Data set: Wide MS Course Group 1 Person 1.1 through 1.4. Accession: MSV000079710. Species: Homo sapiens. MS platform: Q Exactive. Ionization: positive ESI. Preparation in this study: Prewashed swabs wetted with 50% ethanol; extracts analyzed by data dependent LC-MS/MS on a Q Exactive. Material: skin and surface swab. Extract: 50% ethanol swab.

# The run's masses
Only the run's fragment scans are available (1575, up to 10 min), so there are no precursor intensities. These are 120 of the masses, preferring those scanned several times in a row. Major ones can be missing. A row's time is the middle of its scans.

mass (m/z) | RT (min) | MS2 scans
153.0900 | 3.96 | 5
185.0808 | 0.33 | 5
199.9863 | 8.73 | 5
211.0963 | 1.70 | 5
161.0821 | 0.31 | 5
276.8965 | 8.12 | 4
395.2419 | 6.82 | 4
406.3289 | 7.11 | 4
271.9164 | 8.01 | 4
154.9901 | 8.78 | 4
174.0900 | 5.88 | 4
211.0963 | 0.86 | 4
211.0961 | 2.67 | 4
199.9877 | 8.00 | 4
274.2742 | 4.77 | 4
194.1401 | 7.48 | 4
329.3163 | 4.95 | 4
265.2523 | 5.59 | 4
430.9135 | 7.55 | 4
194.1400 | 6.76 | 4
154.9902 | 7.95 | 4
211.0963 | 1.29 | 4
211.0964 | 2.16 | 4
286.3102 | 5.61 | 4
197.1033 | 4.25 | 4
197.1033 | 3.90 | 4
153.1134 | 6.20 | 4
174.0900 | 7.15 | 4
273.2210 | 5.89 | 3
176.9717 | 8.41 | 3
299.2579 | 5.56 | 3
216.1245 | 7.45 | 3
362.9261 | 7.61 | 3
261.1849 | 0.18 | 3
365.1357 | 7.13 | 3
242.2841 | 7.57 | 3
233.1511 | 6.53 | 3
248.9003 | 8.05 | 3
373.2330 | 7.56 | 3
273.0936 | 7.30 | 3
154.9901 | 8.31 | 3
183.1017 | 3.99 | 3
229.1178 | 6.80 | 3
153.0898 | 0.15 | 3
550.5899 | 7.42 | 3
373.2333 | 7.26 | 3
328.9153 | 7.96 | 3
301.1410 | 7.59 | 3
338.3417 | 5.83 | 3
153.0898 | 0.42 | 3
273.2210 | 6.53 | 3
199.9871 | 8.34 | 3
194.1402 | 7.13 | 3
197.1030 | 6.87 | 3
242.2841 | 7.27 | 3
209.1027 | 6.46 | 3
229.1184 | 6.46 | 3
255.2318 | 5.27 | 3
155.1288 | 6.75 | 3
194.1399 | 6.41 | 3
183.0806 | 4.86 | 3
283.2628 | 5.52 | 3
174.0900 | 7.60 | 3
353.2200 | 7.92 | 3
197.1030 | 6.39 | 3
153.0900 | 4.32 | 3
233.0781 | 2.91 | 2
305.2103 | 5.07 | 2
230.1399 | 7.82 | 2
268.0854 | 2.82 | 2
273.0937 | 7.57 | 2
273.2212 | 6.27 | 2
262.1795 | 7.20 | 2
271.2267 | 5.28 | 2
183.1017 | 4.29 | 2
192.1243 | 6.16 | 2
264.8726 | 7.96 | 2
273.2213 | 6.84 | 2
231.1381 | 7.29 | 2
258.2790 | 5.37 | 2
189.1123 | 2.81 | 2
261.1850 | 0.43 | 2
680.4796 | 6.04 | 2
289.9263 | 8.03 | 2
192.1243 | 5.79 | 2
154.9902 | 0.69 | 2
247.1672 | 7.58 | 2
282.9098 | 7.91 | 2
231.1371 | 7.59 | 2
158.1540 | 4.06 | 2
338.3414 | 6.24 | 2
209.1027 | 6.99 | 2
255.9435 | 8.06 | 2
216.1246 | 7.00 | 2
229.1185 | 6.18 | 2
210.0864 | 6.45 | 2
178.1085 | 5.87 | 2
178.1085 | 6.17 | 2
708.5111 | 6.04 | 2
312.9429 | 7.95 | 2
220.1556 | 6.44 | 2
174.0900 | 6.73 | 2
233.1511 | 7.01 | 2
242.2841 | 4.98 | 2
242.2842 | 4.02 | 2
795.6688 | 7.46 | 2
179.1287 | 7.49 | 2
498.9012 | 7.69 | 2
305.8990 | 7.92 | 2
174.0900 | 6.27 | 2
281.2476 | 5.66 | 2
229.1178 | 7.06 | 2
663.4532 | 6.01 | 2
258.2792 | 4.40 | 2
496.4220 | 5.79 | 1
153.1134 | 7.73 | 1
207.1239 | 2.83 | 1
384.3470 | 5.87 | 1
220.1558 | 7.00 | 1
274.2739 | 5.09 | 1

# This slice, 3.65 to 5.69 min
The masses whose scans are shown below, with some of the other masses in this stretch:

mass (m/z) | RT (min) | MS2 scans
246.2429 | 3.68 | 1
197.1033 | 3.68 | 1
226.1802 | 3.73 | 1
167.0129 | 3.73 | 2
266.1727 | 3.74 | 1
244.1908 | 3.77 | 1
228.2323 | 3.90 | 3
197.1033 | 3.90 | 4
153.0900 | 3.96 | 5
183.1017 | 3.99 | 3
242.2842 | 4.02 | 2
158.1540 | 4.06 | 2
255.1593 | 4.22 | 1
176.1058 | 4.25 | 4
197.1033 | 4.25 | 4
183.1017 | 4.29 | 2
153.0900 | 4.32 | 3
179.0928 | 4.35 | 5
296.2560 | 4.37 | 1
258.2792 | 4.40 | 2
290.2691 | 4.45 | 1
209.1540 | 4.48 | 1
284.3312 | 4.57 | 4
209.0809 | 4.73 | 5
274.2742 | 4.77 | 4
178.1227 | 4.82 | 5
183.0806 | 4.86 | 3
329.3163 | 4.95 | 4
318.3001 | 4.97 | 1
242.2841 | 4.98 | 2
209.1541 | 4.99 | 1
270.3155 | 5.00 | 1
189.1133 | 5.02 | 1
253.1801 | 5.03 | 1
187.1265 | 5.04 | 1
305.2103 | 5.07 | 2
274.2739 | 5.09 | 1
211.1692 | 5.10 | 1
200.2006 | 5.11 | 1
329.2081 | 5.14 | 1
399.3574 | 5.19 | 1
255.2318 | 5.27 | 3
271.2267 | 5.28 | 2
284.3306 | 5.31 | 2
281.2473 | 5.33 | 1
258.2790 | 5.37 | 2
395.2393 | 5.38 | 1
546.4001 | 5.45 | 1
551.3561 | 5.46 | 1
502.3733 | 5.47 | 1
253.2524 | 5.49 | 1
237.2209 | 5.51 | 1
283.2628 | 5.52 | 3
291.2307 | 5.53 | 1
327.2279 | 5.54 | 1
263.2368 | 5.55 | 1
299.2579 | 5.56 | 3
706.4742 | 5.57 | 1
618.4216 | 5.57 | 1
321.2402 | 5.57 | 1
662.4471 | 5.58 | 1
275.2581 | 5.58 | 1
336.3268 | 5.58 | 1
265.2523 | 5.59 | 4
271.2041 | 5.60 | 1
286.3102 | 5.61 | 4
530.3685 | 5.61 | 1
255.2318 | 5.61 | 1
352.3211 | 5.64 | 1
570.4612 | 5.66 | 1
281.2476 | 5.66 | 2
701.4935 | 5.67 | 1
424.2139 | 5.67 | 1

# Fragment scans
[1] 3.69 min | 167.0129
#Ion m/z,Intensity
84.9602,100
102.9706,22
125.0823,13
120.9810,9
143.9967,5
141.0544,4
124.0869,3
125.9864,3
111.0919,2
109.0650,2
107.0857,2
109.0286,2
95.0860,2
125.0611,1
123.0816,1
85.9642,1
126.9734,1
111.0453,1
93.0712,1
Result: Reads as inorganic or metal-containing ion. Estimated probability 0.80.

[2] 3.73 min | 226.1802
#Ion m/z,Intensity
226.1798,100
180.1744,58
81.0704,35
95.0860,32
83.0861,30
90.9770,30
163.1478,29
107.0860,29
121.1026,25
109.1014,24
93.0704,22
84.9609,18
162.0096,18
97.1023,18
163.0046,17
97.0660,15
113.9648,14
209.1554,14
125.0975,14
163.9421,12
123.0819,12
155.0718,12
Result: Ion C13H24NO2+, likely [M+H]+ of C13H23NO2; structure open. Estimated probability 0.81.
Peaks: 81.0704 C6H9+ loss of C7H15NO2; 83.0861 C6H11+ loss of C7H13NO2; 93.0704 C7H9+ loss of C6H15NO2; 95.0860 C7H11+ loss of C6H13NO2; 107.0860 C8H11+ loss of C5H13NO2; 109.1014 C8H13+ loss of C5H11NO2; 163.1478 C12H19+ loss of CH5NO2; 180.1744 C12H22N+ loss of CH2O2; 226.1798 C13H24NO2+ (precursor)

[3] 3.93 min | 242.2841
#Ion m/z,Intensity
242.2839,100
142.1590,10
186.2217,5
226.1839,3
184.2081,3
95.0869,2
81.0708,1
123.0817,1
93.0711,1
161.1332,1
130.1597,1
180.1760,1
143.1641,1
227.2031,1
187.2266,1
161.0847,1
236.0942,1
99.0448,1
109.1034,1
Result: Likely Tetrabutylammonium, CCCC[N+](CCCC)(CCCC)CCCC (C16H36N, [M]+). Estimated probability 0.89. Likely class: Organonitrogen compounds.
Ranked candidates for C16H36N [M]+: Tetrabutylammonium, CCCC[N+](CCCC)(CCCC)CCCC (89%); not listed (11%)
Peaks: 130.1597 C8H20N+ loss of C8H16; 142.1590 C9H20N+ loss of C7H16; 186.2217 C12H28N+ loss of C4H8; 242.2839 C16H36N+ (precursor)

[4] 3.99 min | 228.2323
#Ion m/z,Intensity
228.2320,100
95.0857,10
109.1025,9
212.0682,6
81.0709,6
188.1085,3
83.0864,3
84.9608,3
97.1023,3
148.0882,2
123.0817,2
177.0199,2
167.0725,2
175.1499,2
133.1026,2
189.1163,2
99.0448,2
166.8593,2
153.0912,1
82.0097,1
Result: The ion is C14H30NO+. A better scan would help confirm this.

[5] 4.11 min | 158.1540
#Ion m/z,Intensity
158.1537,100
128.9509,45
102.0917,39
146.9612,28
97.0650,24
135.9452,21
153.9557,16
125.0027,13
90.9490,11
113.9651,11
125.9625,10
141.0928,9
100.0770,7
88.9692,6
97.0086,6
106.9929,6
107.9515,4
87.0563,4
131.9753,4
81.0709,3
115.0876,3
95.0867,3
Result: Ion formula probably C9H20NO+. Much of the strong signal is not assigned to this ion.

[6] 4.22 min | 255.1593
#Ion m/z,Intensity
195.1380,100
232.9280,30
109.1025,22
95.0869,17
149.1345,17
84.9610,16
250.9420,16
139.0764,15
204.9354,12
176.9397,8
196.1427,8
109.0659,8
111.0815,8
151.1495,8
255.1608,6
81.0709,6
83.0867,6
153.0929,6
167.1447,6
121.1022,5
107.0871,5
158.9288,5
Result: Ion formula probably C14H23O4+. A better scan would help confirm this.

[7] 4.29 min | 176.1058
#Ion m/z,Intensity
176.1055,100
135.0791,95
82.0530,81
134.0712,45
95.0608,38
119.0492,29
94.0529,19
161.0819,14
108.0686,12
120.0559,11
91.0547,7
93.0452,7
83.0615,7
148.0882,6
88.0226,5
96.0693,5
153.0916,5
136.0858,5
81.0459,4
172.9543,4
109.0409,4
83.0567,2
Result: By mass alone: 134.0712 C7H8N3+, 120.0559 C6H6N3+, 91.0547 C7H7+.

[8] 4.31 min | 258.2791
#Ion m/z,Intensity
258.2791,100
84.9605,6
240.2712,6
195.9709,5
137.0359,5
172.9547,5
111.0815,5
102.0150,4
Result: Ion formula probably C16H36NO+.

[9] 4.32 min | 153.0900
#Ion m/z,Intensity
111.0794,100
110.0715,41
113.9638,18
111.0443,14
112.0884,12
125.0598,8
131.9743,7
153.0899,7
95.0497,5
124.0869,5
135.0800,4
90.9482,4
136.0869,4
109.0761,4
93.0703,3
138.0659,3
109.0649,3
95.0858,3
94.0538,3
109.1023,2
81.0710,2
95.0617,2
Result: Neutral losses: C2H2O to 111.0794, C3H6 to 111.0443. By mass alone: 125.0598 C7H9O2+, 124.0869 C6H10N3+, 111.0443 C6H7O2+, 110.0715 C5H8N3+, 95.0497 C6H7O+.

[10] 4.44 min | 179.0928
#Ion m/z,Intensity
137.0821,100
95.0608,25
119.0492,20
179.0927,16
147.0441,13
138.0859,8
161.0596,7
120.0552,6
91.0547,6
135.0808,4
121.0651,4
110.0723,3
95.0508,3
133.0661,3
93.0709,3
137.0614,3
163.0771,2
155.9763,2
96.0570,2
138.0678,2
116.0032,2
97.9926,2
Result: Ion formula probably C8H11N4O+. A better scan would help confirm this. Estimated probability 0.78.
Peaks: 95.0608 C5H7N2+ loss of C3H4N2O; 137.0821 C6H9N4+ loss of C2H2O; 179.0927 C8H11N4O+ (precursor)

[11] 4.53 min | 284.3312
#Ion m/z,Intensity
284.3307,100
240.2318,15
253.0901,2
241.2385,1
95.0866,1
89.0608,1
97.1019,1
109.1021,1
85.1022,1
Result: Ion formula probably C19H42N+. A better scan would help confirm this.

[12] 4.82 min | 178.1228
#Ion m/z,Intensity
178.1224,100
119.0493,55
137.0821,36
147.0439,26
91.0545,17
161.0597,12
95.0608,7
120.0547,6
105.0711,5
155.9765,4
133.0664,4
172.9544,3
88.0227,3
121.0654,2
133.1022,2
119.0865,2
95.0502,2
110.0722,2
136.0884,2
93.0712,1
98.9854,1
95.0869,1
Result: The ion is C11H16NO+. A better scan would help confirm this.

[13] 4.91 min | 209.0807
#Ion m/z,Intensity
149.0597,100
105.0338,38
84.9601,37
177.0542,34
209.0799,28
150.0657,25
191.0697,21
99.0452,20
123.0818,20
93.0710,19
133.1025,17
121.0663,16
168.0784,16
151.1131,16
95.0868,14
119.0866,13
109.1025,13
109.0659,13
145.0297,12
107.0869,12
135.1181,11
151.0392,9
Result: Ion C11H13O4+, likely [M+H]+ of C11H12O4; structure open. Estimated probability 0.81.
Ranked candidates for C11H12O4 [M+H]+: methyl 2-methoxy-3-oxo-3-phenylpropanoate, COC(=O)C(OC)C(=O)c1ccccc1 (7%); 3,3-dimethoxy-1-phenylpropane-1,2-dione, COC(OC)C(=O)C(=O)c1ccccc1 (4%); not listed (89%)
Peaks: 105.0338 C7H5O+ loss of C4H8O3; 109.0659 C7H9O+ loss of C4H4O3; 119.0866 C9H11+ loss of C2H2O4; 149.0597 C9H9O2+ loss of C2H4O2; 151.0392 C8H7O3+ loss of C3H6O; 168.0784 C9H12O3+•; 177.0542 C10H9O3+ loss of CH4O; 191.0697 C11H11O3+ loss of H2O; 209.0799 C11H13O4+ (precursor)

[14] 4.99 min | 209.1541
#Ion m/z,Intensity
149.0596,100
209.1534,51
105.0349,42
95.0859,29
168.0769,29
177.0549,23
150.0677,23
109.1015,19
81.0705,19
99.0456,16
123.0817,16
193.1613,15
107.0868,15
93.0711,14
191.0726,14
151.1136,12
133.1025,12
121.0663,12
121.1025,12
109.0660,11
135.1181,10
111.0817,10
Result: The ion is C13H21O2+. A better scan would help confirm this.

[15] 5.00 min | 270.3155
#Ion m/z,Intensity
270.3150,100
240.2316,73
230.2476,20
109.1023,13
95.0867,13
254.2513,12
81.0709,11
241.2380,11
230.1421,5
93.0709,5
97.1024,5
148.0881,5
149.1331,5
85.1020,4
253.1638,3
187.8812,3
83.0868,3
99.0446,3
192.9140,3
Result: Ion formula probably C18H40N+.

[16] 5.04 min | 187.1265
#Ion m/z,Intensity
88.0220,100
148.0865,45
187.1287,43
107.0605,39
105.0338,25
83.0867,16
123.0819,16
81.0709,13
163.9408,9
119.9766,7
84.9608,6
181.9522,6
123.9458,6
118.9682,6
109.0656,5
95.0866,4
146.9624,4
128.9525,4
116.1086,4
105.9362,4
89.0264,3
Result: Ion formula probably C9H19N2S+.

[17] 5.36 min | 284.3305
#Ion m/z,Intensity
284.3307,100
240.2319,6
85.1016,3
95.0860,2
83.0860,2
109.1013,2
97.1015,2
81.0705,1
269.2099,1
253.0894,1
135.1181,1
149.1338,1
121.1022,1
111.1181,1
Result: Ion formula probably C19H42N+. A better scan would help confirm this.

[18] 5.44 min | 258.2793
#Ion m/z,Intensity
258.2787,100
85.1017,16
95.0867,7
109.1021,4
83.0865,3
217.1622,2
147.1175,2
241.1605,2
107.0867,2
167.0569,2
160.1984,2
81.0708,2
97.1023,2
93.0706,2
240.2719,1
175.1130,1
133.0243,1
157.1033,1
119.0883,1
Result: The ion is C16H36NO+. A better scan would help confirm this. Estimated probability 0.98.
Peaks: 81.0708 C6H9+; 83.0865 C6H11+; 85.1017 C6H13+ loss of C10H23NO; 109.1021 C8H13+; 258.2787 C16H36NO+ (precursor)

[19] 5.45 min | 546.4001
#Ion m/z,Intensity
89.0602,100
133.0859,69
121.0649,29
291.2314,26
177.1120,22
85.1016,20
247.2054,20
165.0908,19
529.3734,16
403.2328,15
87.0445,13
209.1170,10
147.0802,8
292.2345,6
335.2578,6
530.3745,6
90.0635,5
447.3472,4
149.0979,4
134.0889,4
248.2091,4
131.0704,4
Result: Tentatively CCCCCCCCCc1ccc(OCCOCCOCCOCCOCCOCCOCCO)cc1 or a related isomer (C29H52O8, [M+NH4]+). Estimated probability 0.52. Likely class: Benzene and substituted derivatives.
Ranked candidates for C29H52O8 [M+NH4]+: CCCCCCCCCc1ccc(OCCOCCOCCOCCOCCOCCOCCO)cc1 (22%); CCCCCCC(C)(C)c1ccc(OCCOCCOCCOCCOCCOCCOCCO)cc1 (18%); not listed (60%)
Peaks: 85.1016 C6H13+; 87.0445 C4H7O2+; 121.0649 C8H9O+; 147.0802 C10H11O+; 165.0908 C10H13O2+; 209.1170 C12H17O3+; 247.2054 C17H27O+; 291.2314 C19H31O2+; 403.2328 C20H35O8+ loss of C9H21N; 447.3472 C28H47O4+; 529.3734 C29H53O8+ loss of NH3

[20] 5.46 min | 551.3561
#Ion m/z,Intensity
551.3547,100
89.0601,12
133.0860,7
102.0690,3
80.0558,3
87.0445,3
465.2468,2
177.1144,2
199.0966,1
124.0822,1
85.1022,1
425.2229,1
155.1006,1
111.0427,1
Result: Appears at about the same time as scan 19, and the two masses fit one molecule, C29H52O8, as [M+NH4]+ there and [M+Na]+ here. That would make the ion C29H52NaO8+.
Ranked candidates for C29H52O8 [M+Na]+: CCCCCCC(C)(C)c1ccc(OCCOCCOCCOCCOCCOCCOCCO)cc1 (39%); CCC(C)(C)CC(C)(C)c1ccc(OCCOCCOCCOCCOCCOCCOCCO)cc1 (in silico) (3%); not listed (58%)
Peaks: 85.1022 C6H13+; 87.0445 C4H7O2+; 111.0427 C4H8NaO2+; 199.0966 C10H15O4+; 465.2468 C23H38NaO8+ loss of C6H14; 551.3547 C29H52NaO8+ (precursor)

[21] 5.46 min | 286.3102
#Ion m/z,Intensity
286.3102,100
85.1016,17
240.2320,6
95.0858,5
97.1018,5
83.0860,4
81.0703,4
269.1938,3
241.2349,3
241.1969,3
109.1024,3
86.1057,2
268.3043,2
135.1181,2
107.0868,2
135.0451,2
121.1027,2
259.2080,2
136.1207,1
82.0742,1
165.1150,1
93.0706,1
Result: Ion formula probably C18H40NO+. Estimated probability 0.78.
Peaks: 81.0703 C6H9+; 83.0860 C6H11+; 85.1016 C6H13+; 95.0858 C7H11+; 97.1018 C7H13+; 286.3102 C18H40NO+ (precursor)

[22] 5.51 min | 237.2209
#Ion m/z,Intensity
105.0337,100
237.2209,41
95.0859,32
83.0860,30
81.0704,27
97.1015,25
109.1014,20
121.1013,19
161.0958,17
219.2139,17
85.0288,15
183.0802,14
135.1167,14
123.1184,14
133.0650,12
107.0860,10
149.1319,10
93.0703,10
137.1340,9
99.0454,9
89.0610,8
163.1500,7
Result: The ion is C16H29O+.

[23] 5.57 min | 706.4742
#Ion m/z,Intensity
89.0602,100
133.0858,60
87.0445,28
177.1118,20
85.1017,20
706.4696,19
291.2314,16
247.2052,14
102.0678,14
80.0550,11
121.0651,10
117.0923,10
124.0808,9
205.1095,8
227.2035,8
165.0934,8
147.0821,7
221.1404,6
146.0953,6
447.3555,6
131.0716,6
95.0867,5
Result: Ion C36H68NO12+, likely [M+NH4]+ of C36H64O12; structure open. Estimated probability 0.80.
Ranked candidates for C36H64O12 [M+NH4]+: CCCCCCCCCc1ccc(OCCOCCOCCOCCOCCOCCOCCOCCOCCOCCC(=O)O)cc1 (33%); CCCCCCCCCc1ccc(OCCOCCOCCOCCOCCOCCOCCOCCOCCOCC(=O)OC)cc1 (11%); CCCCCCCCc1ccc(OCCOCCOCCOCCOCCOCCOCCOCCOCCOCCC(=O)OC)cc1 (5%); not listed (51%)
Peaks: 85.1017 C6H13+; 87.0445 C4H7O2+; 89.0602 C4H9O2+; 121.0651 C8H9O+; 133.0858 C6H13O3+; 177.1118 C8H17O4+; 247.2052 C17H27O+; 291.2314 C19H31O2+; 706.4696 C36H68NO12+ (precursor)

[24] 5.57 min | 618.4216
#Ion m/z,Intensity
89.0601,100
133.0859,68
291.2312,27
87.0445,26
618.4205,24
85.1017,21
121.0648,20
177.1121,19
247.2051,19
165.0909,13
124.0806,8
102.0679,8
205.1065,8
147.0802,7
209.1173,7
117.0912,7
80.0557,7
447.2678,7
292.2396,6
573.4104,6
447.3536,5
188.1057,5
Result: Ion C32H60NO10+, likely [M+NH4]+ of C32H56O10; structure open. Estimated probability 0.96.
Peaks: 85.1017 C6H13+; 87.0445 C4H7O2+; 89.0601 C4H9O2+; 117.0912 C6H13O2+; 121.0648 C8H9O+; 133.0859 C6H13O3+; 147.0802 C10H11O+; 165.0909 C10H13O2+; 177.1121 C8H17O4+; 205.1065 C9H17O5+; 209.1173 C12H17O3+; 247.2051 C17H27O+; 291.2312 C19H31O2+; 618.4205 C32H60NO10+ (precursor)

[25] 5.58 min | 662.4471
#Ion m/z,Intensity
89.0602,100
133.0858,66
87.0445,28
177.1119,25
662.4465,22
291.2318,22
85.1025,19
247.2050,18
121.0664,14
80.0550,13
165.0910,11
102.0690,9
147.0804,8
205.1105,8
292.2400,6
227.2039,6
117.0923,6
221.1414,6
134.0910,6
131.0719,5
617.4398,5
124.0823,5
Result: Tentatively CCCCCCCCCc1ccc(OCCOCCOCCOCCOCCOCCOCCOCCOCCC(=O)O)cc1 or a related isomer (C34H60O11, [M+NH4]+). Estimated probability 0.51.
Ranked candidates for C34H60O11 [M+NH4]+: CCCCCCCCCc1ccc(OCCOCCOCCOCCOCCOCCOCCOCCOCCC(=O)O)cc1 (26%); CCCCCCCCCc1ccc(OCCOCCOCCOCCOCCOCCOCCOCCOCC(=O)OC)cc1 (6%); not listed (68%)
Peaks: 87.0445 C4H7O2+; 89.0602 C4H9O2+; 133.0858 C6H13O3+; 147.0804 C10H11O+; 165.0910 C10H13O2+; 177.1119 C8H17O4+; 247.2050 C17H27O+; 291.2318 C19H31O2+; 662.4465 C34H64NO11+ (precursor)

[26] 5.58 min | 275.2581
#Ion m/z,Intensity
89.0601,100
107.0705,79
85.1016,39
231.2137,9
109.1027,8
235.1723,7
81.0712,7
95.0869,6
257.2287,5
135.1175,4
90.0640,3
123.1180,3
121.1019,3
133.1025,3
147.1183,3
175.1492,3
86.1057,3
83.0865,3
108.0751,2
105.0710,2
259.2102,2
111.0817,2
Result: Ion formula probably C16H35O3+. Another ion of the same compound would help confirm this. Estimated probability 0.60.
Peaks: 85.1016 C6H13+ loss of C10H22O3; 107.0705 C4H11O3+ loss of C12H24

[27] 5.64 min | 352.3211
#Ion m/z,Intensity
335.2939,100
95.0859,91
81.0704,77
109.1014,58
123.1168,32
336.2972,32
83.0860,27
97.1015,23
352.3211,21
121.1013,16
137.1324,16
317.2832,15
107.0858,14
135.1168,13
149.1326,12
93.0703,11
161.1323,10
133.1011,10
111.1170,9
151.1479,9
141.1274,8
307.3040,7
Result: Tentatively the lipid FA 22:3 (C22H38O2, [M+NH4]+). Estimated probability 0.55.
Peaks: 81.0704 C6H9+; 83.0860 C6H11+; 93.0703 C7H9+; 95.0859 C7H11+; 97.1015 C7H13+; 107.0858 C8H11+; 109.1014 C8H13+; 111.1170 C8H15+; 121.1013 C9H13+; 123.1168 C9H15+; 133.1011 C10H13+; 135.1168 C10H15+; 137.1324 C10H17+; 141.1274 C9H17O+; 149.1326 C11H17+; 151.1479 C11H19+; 161.1323 C12H17+; 317.2832 C22H37O+ loss of H2O + NH3; 335.2939 C22H39O2+ loss of NH3; 352.3211 C22H42NO2+ (precursor)

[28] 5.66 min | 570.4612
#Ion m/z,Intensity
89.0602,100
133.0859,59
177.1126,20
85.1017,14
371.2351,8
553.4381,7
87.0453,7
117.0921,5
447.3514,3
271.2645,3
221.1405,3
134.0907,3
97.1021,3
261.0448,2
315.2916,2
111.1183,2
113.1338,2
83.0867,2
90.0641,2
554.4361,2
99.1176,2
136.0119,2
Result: By mass alone: 133.0859 C6H13O3+, 89.0602 C4H9O2+, 85.1017 C6H13+.

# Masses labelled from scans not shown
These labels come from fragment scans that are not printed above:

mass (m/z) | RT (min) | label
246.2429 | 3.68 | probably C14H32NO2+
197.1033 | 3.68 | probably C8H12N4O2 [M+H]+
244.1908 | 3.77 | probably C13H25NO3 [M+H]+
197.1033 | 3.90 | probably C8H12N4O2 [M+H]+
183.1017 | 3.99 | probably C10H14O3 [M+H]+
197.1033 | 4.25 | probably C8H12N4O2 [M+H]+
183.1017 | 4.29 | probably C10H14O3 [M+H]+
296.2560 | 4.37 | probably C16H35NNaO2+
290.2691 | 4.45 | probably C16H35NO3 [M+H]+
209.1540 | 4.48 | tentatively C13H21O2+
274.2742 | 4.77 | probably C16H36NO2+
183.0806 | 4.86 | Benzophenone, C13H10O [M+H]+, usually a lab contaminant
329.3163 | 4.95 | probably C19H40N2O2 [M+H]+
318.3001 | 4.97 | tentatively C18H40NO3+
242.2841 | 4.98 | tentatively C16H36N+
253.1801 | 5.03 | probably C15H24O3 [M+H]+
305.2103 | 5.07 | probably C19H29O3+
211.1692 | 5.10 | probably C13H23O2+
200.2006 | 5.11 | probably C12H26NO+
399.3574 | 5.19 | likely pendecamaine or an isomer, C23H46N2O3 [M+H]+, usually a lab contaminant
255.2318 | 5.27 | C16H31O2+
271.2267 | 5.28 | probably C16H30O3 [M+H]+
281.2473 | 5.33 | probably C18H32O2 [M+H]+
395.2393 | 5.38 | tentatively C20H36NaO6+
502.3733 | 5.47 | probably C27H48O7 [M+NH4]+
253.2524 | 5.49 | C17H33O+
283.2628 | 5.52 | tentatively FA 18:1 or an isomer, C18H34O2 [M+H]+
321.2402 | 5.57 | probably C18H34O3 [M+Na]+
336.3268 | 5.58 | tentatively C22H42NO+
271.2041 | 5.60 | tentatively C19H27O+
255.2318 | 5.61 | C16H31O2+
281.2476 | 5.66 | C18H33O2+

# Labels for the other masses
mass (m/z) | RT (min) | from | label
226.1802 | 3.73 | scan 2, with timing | probably [M+H-H2O]+ of the molecule that gives 244.1908 (C13H25NO3)
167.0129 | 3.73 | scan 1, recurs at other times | probably an inorganic or metal-containing ion (perhaps background, or a peak's tail)
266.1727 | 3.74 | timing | probably [M+Na]+ of the molecule that gives 244.1908 (C13H25NO3)
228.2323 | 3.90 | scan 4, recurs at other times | probably C14H30NO+ (perhaps background, or a peak's tail)
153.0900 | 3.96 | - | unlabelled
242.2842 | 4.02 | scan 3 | likely Tetrabutylammonium, C16H36N [M]+, usually a lab contaminant
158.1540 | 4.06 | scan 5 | tentatively C9H20NO+ (the spectrum may be mixed)
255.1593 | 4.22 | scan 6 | tentatively C14H23O4+
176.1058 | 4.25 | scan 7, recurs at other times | unlabelled (perhaps background, or a peak's tail)
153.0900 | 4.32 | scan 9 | unlabelled
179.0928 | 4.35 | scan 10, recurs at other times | tentatively C8H11N4O+ (perhaps background, or a peak's tail)
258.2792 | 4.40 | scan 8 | tentatively C16H36NO+
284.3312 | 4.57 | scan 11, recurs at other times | tentatively C19H42N+ (perhaps background, or a peak's tail)
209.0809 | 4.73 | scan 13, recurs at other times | probably C11H12O4 [M+H]+ (perhaps background, or a peak's tail)
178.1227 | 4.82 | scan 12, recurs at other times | probably C11H16NO+ (perhaps background, or a peak's tail)
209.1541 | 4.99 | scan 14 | probably C13H21O2+
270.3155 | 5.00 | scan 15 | tentatively C18H40N+
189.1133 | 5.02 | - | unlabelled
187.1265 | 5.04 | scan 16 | tentatively C9H19N2S+
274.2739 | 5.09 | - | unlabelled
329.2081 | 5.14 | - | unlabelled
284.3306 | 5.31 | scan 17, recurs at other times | tentatively C19H42N+ (perhaps background, or a peak's tail)
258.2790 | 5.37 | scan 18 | probably C16H36NO+
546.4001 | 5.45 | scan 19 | tentatively CCCCCCCCCc1ccc(OCCOCCOCCOCCOCCOCCOCCO)cc1 or an isomer, C29H52O8 [M+NH4]+, usually a lab contaminant
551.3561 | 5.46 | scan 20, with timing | probably [M+Na]+ of the molecule that gives 546.4001 (tentatively CCCCCCCCCc1ccc(OCCOCCOCCOCCOCCOCCOCCO)cc1 or an isomer), usually a lab contaminant
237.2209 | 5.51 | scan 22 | probably C16H29O+
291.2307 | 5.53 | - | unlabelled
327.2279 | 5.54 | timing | probably [M+2Na-H]+ of the molecule that gives 283.2628 (tentatively FA 18:1 or an isomer)
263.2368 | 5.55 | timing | probably [M+H-2H2O]+ of the molecule that gives 321.2402 (C18H34O3)
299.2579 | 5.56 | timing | probably [M+H]+ of the molecule that gives 321.2402 (C18H34O3)
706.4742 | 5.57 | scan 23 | probably C36H64O12 [M+NH4]+, in a PEG-type series, so probably a contaminant
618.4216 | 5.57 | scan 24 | probably C32H56O10 [M+NH4]+, in a PEG-type series, so probably a contaminant
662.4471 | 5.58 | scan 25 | tentatively CCCCCCCCCc1ccc(OCCOCCOCCOCCOCCOCCOCCOCCOCCC(=O)O)cc1 or an isomer, C34H60O11 [M+NH4]+, usually a lab contaminant
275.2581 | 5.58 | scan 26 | tentatively C16H35O3+
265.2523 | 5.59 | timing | probably [M+H-H2O]+ of the molecule that gives 283.2628 (tentatively FA 18:1 or an isomer)
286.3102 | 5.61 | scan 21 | tentatively C18H40NO+
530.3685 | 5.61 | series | probably a PEG-type polymer or detergent, in a series with steps of C2H4O
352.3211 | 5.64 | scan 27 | tentatively FA 22:3, C22H38O2 [M+NH4]+
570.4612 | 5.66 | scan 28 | unlabelled
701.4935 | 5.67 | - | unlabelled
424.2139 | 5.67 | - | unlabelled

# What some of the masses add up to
- At 3.77 min, 3 masses probably come from one molecule, C13H25NO3: 244.1908 [M+H]+, 266.1727 [M+Na]+ and 226.1802 [M+H-H2O]+.
- At 5.45 min, 2 masses probably come from one molecule, tentatively CCCCCCCCCc1ccc(OCCOCCOCCOCCOCCOCCOCCO)cc1 or an isomer (C29H52O8), usually a lab contaminant: 546.4001 [M+NH4]+ and 551.3561 [M+Na]+.
- At 5.52 min, 3 masses probably come from one molecule, tentatively FA 18:1 or an isomer (C18H34O2): 283.2628 [M+H]+, 265.2523 [M+H-H2O]+ and 327.2279 [M+2Na-H]+.
- At 5.57 min, 3 masses probably come from one molecule, C18H34O3: 321.2402 [M+Na]+, 299.2579 [M+H]+ and 263.2368 [M+H-2H2O]+.